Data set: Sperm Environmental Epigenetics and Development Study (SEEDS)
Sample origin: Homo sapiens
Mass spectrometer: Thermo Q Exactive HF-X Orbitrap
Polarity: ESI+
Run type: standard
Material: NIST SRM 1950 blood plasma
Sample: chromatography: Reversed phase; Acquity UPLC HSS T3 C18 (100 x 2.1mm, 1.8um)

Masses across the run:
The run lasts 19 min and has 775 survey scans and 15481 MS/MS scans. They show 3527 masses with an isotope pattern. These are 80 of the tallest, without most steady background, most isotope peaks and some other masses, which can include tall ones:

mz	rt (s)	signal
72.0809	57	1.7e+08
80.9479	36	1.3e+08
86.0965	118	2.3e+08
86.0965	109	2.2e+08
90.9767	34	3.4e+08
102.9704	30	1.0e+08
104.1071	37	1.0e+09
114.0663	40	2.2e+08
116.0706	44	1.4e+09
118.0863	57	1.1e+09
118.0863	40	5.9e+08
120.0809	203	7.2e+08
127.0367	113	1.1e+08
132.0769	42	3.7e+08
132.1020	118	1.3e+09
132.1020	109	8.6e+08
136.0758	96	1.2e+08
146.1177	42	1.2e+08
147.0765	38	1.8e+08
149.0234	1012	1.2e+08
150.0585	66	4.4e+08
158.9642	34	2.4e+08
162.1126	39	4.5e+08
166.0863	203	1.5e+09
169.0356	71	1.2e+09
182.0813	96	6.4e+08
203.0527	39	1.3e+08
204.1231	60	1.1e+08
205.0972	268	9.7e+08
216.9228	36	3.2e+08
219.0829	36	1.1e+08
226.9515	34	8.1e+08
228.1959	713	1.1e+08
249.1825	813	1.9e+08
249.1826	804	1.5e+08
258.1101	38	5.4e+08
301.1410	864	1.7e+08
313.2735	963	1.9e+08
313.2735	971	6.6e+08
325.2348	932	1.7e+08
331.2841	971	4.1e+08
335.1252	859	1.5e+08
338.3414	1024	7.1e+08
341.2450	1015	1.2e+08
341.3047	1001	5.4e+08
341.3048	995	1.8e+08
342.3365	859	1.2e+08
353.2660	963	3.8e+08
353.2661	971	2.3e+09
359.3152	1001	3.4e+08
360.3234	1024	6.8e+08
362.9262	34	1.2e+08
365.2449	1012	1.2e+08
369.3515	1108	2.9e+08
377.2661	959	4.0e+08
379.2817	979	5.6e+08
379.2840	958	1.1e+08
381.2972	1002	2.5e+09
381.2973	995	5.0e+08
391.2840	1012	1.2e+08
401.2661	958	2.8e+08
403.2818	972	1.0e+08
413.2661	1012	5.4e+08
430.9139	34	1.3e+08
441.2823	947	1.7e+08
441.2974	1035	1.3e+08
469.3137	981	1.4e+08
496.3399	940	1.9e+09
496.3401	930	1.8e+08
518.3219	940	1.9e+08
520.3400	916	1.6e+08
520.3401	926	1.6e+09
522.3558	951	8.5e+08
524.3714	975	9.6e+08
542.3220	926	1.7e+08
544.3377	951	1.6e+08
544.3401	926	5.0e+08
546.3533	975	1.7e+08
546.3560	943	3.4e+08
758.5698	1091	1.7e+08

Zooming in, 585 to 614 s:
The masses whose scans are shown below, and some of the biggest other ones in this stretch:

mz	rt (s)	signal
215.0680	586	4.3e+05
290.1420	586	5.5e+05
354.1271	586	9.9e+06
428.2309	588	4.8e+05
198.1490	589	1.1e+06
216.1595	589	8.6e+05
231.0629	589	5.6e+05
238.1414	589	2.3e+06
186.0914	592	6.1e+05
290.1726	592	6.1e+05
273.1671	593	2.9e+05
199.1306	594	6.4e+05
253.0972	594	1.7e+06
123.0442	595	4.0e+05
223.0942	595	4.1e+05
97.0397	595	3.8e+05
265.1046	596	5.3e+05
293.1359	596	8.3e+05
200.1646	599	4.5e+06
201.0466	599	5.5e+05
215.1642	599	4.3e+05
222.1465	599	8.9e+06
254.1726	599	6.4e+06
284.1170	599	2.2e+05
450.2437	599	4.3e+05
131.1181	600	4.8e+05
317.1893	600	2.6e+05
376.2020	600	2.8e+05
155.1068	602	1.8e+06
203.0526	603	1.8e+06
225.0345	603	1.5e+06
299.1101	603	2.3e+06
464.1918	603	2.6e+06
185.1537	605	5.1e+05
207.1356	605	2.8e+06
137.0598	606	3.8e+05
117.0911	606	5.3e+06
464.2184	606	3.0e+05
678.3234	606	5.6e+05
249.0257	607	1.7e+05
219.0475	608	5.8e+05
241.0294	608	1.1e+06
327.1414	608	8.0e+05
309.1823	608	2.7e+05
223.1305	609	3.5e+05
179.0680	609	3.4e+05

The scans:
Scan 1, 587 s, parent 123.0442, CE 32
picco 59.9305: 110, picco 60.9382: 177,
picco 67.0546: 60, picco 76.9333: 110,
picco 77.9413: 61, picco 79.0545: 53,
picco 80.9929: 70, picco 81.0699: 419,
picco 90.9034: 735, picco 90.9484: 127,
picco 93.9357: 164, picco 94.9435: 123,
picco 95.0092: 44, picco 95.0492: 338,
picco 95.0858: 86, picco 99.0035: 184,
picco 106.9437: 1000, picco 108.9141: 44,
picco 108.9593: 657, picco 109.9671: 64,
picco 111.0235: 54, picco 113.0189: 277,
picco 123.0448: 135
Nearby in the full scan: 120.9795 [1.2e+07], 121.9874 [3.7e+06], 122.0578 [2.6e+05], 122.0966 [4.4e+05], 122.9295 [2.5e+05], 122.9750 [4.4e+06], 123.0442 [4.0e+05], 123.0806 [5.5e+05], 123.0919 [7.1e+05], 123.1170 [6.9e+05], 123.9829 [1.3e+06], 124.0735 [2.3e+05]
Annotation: Best ion formula, uncertain: C7H7O2+. The call may need more than this one scan. Some main peaks are unassigned, so the spectrum may be mixed. The spectrum may be mixed.

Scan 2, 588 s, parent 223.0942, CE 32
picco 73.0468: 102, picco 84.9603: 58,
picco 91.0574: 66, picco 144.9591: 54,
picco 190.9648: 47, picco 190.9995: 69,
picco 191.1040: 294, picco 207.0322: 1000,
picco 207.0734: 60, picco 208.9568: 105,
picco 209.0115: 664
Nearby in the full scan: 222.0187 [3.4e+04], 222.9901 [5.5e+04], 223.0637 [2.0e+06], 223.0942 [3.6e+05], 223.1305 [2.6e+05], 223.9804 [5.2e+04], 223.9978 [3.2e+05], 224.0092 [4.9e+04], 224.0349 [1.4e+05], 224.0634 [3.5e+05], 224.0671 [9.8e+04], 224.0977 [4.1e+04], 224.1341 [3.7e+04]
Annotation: Likely siloxane background ion. The spectrum may be mixed.

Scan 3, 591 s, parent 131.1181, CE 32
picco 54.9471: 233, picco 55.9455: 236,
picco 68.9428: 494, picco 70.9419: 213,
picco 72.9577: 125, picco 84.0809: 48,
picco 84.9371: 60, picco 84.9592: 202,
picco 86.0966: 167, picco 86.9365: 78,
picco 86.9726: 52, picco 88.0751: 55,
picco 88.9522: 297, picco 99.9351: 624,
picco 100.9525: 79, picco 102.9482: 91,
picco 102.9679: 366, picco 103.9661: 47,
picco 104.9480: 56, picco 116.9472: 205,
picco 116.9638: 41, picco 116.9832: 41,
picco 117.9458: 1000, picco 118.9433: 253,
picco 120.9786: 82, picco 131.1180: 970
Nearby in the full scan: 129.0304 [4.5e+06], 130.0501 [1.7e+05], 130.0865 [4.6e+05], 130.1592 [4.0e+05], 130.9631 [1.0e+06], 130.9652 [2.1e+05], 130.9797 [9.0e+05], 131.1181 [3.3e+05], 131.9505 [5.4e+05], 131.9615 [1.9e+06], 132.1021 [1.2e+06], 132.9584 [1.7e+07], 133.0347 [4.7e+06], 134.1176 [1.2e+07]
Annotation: Likely inorganic or metal-containing ion. The spectrum may be mixed.

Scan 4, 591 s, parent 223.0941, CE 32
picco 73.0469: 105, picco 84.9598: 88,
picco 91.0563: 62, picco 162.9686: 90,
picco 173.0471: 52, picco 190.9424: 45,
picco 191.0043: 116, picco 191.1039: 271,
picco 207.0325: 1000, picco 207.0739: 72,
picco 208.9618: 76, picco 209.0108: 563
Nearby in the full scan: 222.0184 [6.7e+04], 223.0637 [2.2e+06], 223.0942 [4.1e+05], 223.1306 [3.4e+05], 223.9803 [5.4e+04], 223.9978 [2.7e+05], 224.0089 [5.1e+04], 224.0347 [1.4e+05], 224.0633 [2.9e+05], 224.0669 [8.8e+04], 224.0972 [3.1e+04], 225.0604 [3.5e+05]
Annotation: Likely siloxane background ion. The spectrum may be mixed.

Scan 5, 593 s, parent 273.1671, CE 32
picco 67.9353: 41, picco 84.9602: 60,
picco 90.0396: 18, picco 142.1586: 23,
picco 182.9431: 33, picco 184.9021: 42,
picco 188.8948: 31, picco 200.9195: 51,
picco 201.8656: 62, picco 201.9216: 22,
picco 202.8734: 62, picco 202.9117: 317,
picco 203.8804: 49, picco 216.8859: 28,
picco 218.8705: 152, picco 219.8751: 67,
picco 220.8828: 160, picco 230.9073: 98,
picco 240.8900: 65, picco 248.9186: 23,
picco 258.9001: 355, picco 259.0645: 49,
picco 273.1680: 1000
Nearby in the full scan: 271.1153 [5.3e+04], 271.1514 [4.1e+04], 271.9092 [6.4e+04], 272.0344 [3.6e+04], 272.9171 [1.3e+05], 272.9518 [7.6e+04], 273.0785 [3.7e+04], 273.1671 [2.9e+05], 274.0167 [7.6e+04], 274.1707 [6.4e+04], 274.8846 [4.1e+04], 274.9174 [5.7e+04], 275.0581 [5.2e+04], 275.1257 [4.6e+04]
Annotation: Likely inorganic or metal-containing ion.

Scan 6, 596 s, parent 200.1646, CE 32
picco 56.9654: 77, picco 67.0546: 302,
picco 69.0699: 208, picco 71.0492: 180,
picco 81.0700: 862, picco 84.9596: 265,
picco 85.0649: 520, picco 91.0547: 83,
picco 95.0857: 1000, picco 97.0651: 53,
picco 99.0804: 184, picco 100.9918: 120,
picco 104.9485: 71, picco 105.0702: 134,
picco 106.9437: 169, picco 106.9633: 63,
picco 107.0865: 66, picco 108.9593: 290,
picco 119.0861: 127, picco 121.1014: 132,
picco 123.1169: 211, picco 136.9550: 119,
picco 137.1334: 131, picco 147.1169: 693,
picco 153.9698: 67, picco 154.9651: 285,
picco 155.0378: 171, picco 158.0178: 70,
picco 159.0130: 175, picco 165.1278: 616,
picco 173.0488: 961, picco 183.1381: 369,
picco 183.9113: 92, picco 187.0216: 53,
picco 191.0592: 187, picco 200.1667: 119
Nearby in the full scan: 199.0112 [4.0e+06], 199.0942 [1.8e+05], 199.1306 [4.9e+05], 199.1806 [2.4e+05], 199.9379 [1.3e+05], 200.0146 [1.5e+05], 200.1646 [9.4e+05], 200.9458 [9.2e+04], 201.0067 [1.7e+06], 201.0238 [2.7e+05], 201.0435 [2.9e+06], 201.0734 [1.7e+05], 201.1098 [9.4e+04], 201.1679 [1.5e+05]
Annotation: The ion is C11H22NO2+. A better scan would help confirm this.
Annotated peaks:
200.1667 C11H22NO2+ (precursor)
183.1381 C11H19O2+
165.1278 C11H17O+
147.1169 C11H15+
137.1334 C10H17+
123.1169 C9H15+
121.1014 C9H13+
119.0861 C9H11+
107.0865 C8H11+
105.0702 C8H9+
99.0804 C6H11O+
97.0651 C6H9O+
95.0857 C7H11+
91.0547 C7H7+
85.0649 C5H9O+
81.0700 C6H9+
71.0492 C4H7O+
69.0699 C5H9+
67.0546 C5H7+

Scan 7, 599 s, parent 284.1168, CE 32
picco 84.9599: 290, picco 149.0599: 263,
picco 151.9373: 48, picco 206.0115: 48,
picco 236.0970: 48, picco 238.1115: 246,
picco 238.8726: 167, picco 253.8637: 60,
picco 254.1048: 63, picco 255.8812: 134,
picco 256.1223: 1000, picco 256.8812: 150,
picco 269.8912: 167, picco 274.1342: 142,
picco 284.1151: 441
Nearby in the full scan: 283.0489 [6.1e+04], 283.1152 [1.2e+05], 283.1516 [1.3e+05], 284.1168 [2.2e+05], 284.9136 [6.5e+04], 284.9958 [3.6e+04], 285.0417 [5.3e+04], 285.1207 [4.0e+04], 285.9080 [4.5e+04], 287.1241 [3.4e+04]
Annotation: Reads as calcium adduct ion (CaC12H22NO4+).

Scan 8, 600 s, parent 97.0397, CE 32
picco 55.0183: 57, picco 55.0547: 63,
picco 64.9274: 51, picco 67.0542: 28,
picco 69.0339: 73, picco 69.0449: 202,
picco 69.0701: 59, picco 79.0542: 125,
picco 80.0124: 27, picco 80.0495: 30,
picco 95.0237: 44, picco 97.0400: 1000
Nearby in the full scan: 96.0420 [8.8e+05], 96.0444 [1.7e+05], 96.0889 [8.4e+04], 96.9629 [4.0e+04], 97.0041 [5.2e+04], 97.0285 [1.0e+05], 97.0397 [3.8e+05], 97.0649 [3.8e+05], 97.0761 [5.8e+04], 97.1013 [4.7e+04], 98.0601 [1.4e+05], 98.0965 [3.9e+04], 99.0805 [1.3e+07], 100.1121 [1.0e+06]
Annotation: C4H5N2O+; most likely C4H4N2O as [M+H]+. No structure assigned. The spectrum may be mixed.

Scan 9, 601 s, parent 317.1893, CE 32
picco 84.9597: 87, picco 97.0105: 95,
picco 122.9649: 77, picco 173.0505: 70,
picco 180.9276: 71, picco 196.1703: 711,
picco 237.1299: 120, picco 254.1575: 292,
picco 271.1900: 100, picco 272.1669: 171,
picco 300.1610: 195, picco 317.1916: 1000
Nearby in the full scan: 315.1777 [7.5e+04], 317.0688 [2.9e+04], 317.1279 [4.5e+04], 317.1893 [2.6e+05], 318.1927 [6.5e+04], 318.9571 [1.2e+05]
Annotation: Mass differences fit CH3NO to 272.1669. Ranked ion formulas (unconfirmed): C15H29N2O3S+, score 0.71. The first would be C15H28N2O3S as [M+H]+. Assuming C15H29N2O3S+: fragments: 254.1575 C14H24NOS+, 196.1703 C12H22NO+, 97.0105 C5H5S+.

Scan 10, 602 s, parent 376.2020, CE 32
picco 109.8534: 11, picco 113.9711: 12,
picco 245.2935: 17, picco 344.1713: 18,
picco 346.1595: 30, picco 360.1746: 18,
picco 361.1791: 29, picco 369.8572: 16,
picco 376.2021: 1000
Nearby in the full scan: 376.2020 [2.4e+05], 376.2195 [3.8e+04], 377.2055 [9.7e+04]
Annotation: Best ion formula, uncertain: C23H26N3O2+.

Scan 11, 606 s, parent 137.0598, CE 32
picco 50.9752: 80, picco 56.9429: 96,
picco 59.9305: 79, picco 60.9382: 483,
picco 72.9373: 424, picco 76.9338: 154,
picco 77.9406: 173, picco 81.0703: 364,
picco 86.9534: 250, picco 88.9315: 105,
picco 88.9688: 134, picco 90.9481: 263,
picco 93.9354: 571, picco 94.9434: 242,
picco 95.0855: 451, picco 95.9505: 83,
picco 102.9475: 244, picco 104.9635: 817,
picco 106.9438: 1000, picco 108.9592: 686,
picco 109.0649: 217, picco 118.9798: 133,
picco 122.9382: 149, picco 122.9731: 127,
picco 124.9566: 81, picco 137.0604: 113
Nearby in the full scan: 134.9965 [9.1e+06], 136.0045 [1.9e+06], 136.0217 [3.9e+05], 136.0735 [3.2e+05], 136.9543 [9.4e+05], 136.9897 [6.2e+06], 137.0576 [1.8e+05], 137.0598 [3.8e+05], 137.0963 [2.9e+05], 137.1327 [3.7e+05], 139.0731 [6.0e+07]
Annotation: The ion is C8H9O2+. Possibly formed in the source. Some main peaks are unassigned, so the spectrum may be mixed. The spectrum may be mixed.

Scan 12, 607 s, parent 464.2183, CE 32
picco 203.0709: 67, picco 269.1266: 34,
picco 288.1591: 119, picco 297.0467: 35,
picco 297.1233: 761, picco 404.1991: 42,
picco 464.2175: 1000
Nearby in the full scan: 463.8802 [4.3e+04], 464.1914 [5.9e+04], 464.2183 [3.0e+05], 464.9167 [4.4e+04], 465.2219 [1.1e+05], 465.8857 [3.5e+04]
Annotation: C26H30N3O5+; most likely C26H29N3O5 as [M+H]+. No structure assigned.
Annotated peaks:
464.2175 C26H30N3O5+ (precursor)
297.1233 C17H17N2O3+
288.1591 C17H22NO3+
203.0709 C12H11O3+

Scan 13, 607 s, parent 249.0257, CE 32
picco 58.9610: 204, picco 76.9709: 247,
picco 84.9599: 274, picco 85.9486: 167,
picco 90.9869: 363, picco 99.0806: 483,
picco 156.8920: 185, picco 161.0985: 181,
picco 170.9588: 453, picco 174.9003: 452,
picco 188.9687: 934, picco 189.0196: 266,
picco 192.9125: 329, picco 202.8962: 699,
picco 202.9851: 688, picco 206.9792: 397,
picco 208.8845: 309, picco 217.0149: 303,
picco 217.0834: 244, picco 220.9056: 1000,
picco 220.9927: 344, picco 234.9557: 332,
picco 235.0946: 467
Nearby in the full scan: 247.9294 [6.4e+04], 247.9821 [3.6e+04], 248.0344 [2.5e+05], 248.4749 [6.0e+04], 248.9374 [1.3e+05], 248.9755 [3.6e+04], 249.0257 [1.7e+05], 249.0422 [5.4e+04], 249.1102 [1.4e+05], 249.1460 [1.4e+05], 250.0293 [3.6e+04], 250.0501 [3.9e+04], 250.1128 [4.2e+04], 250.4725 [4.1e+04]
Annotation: Likely inorganic or metal-containing ion. The spectrum may be mixed.

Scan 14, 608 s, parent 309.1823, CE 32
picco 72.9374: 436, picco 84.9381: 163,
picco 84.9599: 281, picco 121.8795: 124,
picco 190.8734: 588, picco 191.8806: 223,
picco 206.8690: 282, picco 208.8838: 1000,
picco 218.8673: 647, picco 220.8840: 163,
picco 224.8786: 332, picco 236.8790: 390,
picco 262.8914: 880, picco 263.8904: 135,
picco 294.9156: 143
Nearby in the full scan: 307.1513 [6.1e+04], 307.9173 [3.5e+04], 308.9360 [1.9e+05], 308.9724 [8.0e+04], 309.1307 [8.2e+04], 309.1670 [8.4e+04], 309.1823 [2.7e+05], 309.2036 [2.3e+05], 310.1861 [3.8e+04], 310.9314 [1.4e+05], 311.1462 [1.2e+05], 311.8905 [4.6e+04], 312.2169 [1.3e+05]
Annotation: The ion is C19H26NaO2+. Another ion of the same compound would help confirm this. Some main peaks are unassigned, so the spectrum may be mixed. The spectrum may be mixed.

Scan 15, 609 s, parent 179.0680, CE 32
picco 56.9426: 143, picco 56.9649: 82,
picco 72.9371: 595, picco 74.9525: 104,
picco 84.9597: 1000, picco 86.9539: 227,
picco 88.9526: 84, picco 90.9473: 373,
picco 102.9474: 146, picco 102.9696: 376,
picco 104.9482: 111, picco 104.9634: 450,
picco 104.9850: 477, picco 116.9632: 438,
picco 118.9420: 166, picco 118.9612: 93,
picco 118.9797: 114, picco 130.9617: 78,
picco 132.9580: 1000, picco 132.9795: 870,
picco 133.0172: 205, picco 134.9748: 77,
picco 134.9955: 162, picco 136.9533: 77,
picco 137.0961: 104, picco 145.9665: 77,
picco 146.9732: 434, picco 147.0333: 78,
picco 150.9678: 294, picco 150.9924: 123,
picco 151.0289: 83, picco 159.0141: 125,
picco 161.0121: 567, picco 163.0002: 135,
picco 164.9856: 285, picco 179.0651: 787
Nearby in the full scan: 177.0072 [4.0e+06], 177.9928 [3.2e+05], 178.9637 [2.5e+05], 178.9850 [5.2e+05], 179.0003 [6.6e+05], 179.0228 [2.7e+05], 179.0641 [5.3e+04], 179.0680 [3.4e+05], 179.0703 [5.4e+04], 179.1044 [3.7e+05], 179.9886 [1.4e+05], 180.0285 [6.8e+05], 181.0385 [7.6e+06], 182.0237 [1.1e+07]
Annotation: Not annotated. The spectrum may be mixed.

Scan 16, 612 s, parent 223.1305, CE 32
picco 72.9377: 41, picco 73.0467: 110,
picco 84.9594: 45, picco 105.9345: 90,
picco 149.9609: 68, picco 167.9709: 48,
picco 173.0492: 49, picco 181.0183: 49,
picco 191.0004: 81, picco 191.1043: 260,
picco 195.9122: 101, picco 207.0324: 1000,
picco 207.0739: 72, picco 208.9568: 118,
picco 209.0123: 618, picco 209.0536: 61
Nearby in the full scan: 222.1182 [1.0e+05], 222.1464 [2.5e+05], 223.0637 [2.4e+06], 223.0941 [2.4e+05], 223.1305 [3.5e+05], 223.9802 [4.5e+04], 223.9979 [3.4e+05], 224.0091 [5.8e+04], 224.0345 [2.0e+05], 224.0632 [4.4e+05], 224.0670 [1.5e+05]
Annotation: Likely siloxane background ion. The spectrum may be mixed.

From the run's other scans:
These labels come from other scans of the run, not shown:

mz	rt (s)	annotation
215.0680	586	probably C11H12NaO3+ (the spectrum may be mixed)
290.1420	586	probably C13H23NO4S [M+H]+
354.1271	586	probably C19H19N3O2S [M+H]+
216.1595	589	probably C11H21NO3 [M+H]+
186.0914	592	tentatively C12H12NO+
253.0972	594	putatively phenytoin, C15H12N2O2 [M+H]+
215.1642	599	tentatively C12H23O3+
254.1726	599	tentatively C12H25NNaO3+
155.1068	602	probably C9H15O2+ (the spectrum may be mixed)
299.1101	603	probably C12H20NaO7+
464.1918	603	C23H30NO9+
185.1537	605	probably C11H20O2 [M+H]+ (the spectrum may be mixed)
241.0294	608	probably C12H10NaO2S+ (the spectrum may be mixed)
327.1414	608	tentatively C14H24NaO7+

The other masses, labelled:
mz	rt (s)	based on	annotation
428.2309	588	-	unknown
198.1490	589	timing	probably [M+H-H2O]+ of the molecule that gives 216.1595 (C11H21NO3)
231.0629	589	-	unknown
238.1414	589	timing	probably [M+Na]+ of the molecule that gives 216.1595 (C11H21NO3)
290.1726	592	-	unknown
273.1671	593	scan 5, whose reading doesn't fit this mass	unknown
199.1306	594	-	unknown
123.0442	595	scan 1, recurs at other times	tentatively C7H7O2+ (the spectrum may be mixed) (perhaps background, or a peak's tail)
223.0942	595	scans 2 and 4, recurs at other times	probably a siloxane background ion (perhaps background, or a peak's tail)
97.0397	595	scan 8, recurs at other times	probably C4H4N2O [M+H]+ (the spectrum may be mixed) (perhaps background, or a peak's tail)
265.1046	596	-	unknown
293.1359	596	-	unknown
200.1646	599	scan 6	probably C11H22NO2+
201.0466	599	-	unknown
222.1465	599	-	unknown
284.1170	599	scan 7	probably a calcium adduct ion
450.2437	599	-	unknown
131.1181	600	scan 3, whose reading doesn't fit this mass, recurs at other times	unknown (perhaps background, or a peak's tail)
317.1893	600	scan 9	unknown
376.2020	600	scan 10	tentatively C23H26N3O2+
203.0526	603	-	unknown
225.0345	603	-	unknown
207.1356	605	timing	probably [M+Na]+ of the molecule that gives 185.1537 (C11H20O2)
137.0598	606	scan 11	probably C8H9O2+ (the spectrum may be mixed)
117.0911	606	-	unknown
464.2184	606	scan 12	probably C26H29N3O5 [M+H]+
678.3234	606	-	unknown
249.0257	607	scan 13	probably an inorganic or metal-containing ion
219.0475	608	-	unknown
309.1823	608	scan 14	probably C19H26NaO2+ (the spectrum may be mixed)
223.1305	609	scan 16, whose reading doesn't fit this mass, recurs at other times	unknown (perhaps background, or a peak's tail)
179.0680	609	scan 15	unknown

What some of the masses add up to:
- At 589 s, 3 masses probably come from one molecule, C11H21NO3: 216.1595 [M+H]+, 238.1414 [M+Na]+ and 198.1490 [M+H-H2O]+.
- At 605 s, 2 masses probably come from one molecule, C11H20O2: 185.1537 [M+H]+ and 207.1356 [M+Na]+.